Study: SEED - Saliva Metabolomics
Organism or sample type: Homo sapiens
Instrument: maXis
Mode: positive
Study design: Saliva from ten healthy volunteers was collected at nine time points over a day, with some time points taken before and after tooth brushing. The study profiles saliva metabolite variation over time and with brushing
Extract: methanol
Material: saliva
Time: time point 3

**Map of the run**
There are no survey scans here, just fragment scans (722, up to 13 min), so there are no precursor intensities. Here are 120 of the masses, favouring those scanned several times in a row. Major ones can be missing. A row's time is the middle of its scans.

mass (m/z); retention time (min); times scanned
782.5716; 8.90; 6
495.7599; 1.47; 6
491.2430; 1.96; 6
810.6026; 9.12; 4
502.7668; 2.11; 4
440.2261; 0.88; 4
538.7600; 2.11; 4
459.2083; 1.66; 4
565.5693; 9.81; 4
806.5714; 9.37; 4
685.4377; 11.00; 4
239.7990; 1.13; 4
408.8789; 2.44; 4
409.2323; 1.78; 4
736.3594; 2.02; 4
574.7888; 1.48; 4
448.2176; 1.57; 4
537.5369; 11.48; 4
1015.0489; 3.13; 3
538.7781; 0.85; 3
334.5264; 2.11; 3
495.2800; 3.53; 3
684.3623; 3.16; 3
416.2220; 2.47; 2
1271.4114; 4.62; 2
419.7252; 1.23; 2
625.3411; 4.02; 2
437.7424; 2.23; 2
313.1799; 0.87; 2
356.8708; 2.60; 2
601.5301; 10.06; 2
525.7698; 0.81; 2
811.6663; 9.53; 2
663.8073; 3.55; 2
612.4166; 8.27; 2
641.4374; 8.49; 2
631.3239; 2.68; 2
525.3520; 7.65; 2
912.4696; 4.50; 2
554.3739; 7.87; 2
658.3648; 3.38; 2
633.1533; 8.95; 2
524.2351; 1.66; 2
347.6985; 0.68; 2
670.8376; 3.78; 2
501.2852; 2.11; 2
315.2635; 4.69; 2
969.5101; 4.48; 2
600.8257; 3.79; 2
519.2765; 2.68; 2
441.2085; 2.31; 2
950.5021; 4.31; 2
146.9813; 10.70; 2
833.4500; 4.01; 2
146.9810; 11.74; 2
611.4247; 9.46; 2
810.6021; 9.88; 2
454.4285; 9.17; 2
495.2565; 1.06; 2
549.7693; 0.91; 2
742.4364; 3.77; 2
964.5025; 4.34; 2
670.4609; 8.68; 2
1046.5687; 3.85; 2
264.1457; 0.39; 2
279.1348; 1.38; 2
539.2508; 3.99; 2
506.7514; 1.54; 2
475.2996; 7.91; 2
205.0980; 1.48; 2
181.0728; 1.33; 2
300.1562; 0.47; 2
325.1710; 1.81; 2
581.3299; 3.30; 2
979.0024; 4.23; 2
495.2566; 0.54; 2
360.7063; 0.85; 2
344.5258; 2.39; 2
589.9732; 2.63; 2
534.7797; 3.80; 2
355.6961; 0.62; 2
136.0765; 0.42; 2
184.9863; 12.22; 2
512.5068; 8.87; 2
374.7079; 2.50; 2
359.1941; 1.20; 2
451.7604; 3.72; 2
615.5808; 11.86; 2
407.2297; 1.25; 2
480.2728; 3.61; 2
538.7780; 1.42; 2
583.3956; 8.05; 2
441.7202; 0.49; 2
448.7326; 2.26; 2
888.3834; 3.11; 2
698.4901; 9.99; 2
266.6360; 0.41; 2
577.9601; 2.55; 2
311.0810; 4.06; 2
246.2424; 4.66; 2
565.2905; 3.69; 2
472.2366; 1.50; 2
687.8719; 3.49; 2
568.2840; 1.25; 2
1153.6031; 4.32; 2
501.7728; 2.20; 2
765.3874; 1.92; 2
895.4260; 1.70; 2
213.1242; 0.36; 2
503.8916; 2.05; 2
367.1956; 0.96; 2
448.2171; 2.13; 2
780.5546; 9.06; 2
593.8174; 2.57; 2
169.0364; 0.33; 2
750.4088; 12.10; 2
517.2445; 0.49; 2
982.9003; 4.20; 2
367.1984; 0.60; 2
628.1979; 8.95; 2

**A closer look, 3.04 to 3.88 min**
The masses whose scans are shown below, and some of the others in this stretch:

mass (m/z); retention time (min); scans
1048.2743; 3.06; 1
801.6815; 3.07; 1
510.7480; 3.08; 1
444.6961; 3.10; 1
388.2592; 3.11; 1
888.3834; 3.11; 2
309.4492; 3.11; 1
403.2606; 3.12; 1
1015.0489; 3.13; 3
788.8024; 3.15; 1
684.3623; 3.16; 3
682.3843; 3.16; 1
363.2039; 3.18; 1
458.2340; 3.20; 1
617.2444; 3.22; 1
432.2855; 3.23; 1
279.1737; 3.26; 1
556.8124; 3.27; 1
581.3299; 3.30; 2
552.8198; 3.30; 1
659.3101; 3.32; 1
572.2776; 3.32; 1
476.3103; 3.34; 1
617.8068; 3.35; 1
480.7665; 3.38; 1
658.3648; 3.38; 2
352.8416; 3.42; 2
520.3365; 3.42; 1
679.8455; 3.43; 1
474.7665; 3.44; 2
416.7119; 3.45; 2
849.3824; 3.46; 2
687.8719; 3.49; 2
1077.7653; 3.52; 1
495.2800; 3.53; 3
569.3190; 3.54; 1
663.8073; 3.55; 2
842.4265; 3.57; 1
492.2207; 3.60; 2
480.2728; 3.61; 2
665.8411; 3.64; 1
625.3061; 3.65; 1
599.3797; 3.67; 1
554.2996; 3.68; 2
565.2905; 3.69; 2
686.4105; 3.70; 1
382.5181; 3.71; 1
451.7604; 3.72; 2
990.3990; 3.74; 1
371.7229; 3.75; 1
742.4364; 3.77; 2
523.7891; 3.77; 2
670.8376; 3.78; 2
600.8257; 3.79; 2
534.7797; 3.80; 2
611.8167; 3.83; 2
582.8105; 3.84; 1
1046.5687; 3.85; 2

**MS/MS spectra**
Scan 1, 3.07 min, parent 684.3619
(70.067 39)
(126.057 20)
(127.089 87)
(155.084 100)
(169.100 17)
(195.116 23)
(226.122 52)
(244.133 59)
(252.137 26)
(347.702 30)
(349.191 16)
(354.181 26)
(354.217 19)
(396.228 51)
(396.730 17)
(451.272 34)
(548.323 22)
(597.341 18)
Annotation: Small ions: 127.089 C6H11N2O+, 126.057 C6H8NO2+.

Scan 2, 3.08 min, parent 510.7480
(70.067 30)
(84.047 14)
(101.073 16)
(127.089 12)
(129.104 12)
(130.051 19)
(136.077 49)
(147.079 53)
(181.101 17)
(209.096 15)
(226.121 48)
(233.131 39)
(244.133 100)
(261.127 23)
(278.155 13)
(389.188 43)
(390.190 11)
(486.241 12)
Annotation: Small ions: 136.077 C8H10NO+, 130.051 C5H8NO3+, 129.104 C6H13N2O+, 70.067 C4H8N+. Often a marker: 136.077 (tyrosine immonium), 70.067 (proline immonium); isomers are possible.

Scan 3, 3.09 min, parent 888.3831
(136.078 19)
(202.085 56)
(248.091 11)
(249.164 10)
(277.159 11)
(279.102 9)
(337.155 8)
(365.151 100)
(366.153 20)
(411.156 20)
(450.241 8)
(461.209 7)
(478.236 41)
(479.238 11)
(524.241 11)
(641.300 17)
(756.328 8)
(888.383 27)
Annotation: Ion C39H54N9O15+, likely [M+H]+ of C39H53N9O15; structure open.
Peak formulas, by exact mass: 202.085 = C8H8N7+; 249.164 = C19H21+; 756.328 = C35H46N7O12+; 888.383 = C39H54N9O15+ precursor
Candidates for C39H53N9O15 [M+H]+, with the chance of each: 0.15 CC(C)CC(NC(=O)C(Cc1ccc(O)cc1)NC(=O)C(CC(N)=O)NC(=O)C(N)CO)C(=O)NC(Cc1ccc(O)cc1)C(=O)NC(CC(=O)O)C(=O)NC(CC(N)=O)C(=O)O (in silico); 0.85 other

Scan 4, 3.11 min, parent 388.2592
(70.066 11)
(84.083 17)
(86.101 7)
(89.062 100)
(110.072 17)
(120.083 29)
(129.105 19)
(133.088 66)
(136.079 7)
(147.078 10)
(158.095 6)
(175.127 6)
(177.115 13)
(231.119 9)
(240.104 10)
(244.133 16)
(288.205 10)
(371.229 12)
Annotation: Best ion formula, uncertain: C17H34N5O5+. The call may need more than this one scan. Some main peaks are unassigned, so the spectrum may be mixed.

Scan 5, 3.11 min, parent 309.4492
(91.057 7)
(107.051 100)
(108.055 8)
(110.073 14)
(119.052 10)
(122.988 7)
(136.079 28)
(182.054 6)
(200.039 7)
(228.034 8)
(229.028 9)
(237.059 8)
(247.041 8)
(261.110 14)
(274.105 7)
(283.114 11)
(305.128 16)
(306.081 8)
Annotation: Small ions: 107.051 C7H7O+.

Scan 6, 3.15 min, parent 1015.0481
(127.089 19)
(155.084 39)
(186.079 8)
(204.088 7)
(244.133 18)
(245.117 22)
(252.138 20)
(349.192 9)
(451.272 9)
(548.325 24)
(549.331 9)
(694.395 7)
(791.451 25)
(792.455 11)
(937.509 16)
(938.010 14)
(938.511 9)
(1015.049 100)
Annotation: No annotation.

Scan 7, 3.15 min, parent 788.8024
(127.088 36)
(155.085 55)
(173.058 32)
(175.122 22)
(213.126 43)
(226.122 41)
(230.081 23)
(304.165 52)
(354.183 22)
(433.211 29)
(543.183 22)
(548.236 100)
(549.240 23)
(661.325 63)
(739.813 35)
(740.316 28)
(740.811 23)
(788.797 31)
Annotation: Small ions: 127.088 C6H11N2O+.

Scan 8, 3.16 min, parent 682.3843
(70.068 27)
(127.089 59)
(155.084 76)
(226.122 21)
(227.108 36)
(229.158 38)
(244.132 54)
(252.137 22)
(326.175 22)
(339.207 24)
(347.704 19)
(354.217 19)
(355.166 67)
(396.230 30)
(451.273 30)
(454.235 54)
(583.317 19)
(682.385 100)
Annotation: Unassigned.

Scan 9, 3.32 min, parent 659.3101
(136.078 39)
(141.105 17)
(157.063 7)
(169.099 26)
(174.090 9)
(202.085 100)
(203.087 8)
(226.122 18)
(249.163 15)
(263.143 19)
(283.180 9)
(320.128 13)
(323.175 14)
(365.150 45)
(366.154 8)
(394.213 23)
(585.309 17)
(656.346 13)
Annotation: Ion C31H43N6O10+, likely [M+H]+ of C31H42N6O10; structure open.
Peak formulas, by exact mass: 157.063 = C6H9N2O3+; 169.099 = C8H13N2O2+; 249.163 = C19H21+; 585.309 = C29H41N6O7+ (loss of C2H2O3)
Candidates for C31H42N6O10 [M+H]+, with the chance of each: 0.11 CC(C)CC(NC(=O)C(Cc1ccc(O)cc1)NC(=O)C(CC(N)=O)NC(=O)C(N)CO)C(=O)NC(Cc1ccc(O)cc1)C(=O)O (in silico); 0.89 other

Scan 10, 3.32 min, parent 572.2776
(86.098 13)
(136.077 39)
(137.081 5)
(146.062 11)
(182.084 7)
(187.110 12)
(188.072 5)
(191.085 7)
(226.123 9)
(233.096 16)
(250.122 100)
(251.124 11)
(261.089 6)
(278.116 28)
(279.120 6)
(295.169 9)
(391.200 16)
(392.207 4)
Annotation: Small ions: 136.077 C8H10NO+, 86.098 C5H12N+. Often a marker: 136.077 (tyrosine immonium); isomers are possible.

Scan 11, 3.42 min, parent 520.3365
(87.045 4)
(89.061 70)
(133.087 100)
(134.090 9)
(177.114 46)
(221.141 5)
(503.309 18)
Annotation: Putatively undecaethylene glycol (C22H46O12, [M+NH4]+): OCCOCCOCCOCCOCCOCCOCCOCCOCCOCCOCCO. Compound class: Organic oxygen compounds / Organooxygen compounds.
Peak formulas, by exact mass: 87.045 = C4H7O2+; 89.061 = C4H9O2+; 133.087 = C6H13O3+; 177.114 = C8H17O4+; 221.141 = C10H21O5+; 503.309 = C22H47O12+ (loss of NH3)

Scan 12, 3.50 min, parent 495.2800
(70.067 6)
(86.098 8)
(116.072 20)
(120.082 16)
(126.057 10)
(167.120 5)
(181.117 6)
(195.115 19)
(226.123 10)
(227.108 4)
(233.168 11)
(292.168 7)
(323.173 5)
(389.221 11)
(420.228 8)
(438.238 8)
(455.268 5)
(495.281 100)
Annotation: Small ions: 167.120 C9H15N2O+, 120.082 C8H10N+, 116.072 C5H10NO2+, 86.098 C5H12N+, 70.067 C4H8N+. Often a marker: 120.082 (phenylalanine immonium), 86.098 (leucine or isoleucine immonium), 70.067 (proline immonium); isomers are possible.

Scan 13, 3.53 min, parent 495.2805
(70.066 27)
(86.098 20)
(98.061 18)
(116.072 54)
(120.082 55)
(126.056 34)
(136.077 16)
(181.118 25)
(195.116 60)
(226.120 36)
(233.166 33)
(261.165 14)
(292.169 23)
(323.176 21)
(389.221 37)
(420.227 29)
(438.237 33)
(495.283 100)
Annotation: Small ions: 136.077 C8H10NO+, 126.056 C6H8NO2+, 120.082 C8H10N+, 116.072 C5H10NO2+, 86.098 C5H12N+, 70.066 C4H8N+. Often a marker: 136.077 (tyrosine immonium), 120.082 (phenylalanine immonium), 86.098 (leucine or isoleucine immonium); isomers are possible.

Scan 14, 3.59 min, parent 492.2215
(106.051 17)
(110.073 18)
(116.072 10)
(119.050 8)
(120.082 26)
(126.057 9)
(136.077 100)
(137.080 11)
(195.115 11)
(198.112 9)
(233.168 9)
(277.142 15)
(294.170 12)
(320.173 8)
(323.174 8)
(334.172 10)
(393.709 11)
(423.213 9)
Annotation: Small ions: 136.077 C8H10NO+, 126.057 C6H8NO2+, 120.082 C8H10N+, 116.072 C5H10NO2+. Often a marker: 136.077 (tyrosine immonium), 120.082 (phenylalanine immonium); isomers are possible.

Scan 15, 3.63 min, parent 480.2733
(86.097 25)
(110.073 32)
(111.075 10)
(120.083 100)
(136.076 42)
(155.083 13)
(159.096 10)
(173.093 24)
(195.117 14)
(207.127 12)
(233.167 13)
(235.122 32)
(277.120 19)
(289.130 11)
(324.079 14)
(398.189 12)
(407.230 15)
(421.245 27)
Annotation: Small ions: 120.083 C8H10N+, 86.097 C5H12N+. Often a marker: 120.083 (phenylalanine immonium), 86.097 (leucine or isoleucine immonium); isomers are possible.

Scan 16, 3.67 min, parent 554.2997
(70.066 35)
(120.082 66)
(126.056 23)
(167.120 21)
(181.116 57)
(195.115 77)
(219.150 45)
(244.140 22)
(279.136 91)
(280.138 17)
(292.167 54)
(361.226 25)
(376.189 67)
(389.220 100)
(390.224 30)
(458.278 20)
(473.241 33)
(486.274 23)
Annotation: Small ions: 167.120 C9H15N2O+, 120.082 C8H10N+, 70.066 C4H8N+. Often a marker: 120.082 (phenylalanine immonium), 70.066 (proline immonium); isomers are possible.

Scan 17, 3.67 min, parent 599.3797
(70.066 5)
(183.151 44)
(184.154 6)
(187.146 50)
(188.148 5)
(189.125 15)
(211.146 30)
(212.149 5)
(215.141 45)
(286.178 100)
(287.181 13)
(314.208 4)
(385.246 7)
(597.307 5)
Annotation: Ion C28H51N6O8+, likely [M+H]+ of C28H50N6O8; structure open. Class: Polypeptides.
Peak formulas, by exact mass: 70.066 = C4H8N+; 183.151 = C10H19N2O+; 187.146 = C9H19N2O2+; 189.125 = C8H17N2O3+; 211.146 = C11H19N2O2+; 215.141 = C10H19N2O3+; 286.178 = C13H24N3O4+; 314.208 = C15H28N3O4+; 385.246 = C18H33N4O5+

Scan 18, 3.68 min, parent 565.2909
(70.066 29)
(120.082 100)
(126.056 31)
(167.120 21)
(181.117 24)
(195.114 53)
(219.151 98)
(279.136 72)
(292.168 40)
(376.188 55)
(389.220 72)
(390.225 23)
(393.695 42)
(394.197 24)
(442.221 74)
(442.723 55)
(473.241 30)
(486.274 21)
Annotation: Small ions: 167.120 C9H15N2O+, 126.056 C6H8NO2+, 120.082 C8H10N+, 70.066 C4H8N+. Often a marker: 120.082 (phenylalanine immonium), 70.066 (proline immonium); isomers are possible.

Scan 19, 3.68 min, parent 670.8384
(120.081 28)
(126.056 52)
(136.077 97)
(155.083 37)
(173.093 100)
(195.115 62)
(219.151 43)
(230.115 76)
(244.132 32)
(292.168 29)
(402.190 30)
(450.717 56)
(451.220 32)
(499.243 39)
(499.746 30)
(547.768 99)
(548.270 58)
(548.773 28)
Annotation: Small ions: 120.081 C8H10N+. Often a marker: 120.081 (phenylalanine immonium); isomers are possible.

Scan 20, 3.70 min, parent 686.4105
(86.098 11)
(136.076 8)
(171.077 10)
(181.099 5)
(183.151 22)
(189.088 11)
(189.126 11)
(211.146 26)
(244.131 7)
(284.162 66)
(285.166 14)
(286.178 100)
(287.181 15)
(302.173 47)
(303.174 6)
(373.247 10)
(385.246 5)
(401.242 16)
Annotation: Ion C31H56N7O10+, likely [M+H]+ of C31H55N7O10; structure open. Class: Carboxylic acids and derivatives.
Peak formulas, by exact mass: 86.098 = C5H12N+; 136.076 = C8H10NO+; 171.077 = C7H11N2O3+; 181.099 = C9H13N2O2+; 183.151 = C10H19N2O+; 189.088 = C7H13N2O4+; 189.126 = C11H15N3+•; 211.146 = C11H19N2O2+; 373.247 = C17H33N4O5+

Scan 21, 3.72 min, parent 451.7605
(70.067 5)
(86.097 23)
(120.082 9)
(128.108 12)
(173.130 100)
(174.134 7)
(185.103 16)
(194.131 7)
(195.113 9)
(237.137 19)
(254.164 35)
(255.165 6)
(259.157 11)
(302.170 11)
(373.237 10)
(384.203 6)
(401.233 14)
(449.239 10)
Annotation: Small ions: 128.108 C7H14NO+, 120.082 C8H10N+, 86.097 C5H12N+. Often a marker: 86.097 (leucine or isoleucine immonium); isomers are possible.

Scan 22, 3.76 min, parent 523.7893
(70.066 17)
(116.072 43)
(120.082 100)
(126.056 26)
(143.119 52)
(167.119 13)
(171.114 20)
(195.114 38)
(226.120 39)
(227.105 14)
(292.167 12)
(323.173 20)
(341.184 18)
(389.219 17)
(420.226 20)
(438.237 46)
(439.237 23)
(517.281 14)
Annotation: Small ions: 126.056 C6H8NO2+, 120.082 C8H10N+, 116.072 C5H10NO2+, 70.066 C4H8N+. Often a marker: 120.082 (phenylalanine immonium), 70.066 (proline immonium); isomers are possible.

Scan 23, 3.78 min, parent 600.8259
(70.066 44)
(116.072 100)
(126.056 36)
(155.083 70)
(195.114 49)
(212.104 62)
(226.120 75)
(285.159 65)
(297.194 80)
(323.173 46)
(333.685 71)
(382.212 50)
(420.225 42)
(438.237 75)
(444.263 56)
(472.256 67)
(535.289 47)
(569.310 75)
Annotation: Small ions: 116.072 C5H10NO2+, 70.066 C4H8N+. Often a marker: 70.066 (proline immonium); isomers are possible.

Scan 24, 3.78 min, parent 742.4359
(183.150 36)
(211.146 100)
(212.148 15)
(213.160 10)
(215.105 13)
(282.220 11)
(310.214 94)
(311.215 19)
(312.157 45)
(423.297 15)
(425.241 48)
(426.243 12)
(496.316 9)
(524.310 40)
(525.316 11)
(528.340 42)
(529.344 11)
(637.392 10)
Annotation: Ion C34H60N7O11+, likely [M+H]+ of C34H59N7O11; structure open.
Peak formulas, by exact mass: 183.150 = C10H19N2O+; 211.146 = C11H19N2O2+; 213.160 = C11H21N2O2+; 282.220 = C15H28N3O2+; 310.214 = C16H28N3O3+

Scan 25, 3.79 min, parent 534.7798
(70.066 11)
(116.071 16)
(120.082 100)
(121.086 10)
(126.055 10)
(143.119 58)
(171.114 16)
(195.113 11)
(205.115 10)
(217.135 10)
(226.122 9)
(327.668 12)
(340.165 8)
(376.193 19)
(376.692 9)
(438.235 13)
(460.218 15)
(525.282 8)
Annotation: Small ions: 120.082 C8H10N+, 116.071 C5H10NO2+, 70.066 C4H8N+. Often a marker: 120.082 (phenylalanine immonium); isomers are possible.

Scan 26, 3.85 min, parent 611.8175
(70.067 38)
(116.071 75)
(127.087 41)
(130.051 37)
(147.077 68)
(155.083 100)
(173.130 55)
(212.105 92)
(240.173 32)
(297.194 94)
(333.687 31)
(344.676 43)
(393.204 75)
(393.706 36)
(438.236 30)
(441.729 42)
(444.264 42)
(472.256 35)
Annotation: Small ions: 130.051 C5H8NO3+, 116.071 C5H10NO2+, 70.067 C4H8N+. Often a marker: 70.067 (proline immonium); isomers are possible.

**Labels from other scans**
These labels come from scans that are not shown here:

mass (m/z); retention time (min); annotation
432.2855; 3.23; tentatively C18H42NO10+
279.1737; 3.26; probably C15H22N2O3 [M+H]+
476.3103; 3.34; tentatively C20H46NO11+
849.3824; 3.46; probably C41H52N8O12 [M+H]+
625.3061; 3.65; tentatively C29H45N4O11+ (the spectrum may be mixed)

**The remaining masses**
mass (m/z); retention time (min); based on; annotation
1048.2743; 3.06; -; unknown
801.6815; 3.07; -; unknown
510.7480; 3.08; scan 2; unknown
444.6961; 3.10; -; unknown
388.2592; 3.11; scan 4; tentatively C17H34N5O5+ (the spectrum may be mixed)
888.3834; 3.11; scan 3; probably C39H53N9O15 [M+H]+
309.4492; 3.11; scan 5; unknown
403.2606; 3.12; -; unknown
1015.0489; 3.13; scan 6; unknown
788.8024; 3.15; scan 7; unknown
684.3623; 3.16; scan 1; unknown
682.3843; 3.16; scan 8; unknown
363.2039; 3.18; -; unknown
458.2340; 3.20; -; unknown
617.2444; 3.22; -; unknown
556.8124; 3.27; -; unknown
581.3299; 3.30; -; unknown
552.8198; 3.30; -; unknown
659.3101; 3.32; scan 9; probably C31H42N6O10 [M+H]+
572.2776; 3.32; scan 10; unknown
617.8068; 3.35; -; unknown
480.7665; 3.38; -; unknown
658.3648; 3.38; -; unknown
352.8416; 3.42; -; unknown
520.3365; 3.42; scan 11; putatively undecaethylene glycol, C22H46O12 [M+NH4]+, usually a lab contaminant
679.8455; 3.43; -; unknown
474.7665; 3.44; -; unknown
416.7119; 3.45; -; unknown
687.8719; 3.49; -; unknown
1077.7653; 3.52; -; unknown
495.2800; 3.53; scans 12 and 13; unknown
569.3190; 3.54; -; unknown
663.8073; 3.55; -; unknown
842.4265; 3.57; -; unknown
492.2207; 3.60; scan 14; unknown
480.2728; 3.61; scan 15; unknown
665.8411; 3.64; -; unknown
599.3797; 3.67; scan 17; probably C28H50N6O8 [M+H]+
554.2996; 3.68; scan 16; unknown
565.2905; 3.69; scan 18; unknown
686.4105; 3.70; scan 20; probably C31H55N7O10 [M+H]+
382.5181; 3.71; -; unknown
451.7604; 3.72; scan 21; unknown
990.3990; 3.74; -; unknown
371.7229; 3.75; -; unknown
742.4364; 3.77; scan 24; probably C34H59N7O11 [M+H]+
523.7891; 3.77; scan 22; unknown
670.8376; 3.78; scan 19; unknown
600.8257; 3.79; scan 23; unknown
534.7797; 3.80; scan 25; unknown
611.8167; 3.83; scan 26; unknown
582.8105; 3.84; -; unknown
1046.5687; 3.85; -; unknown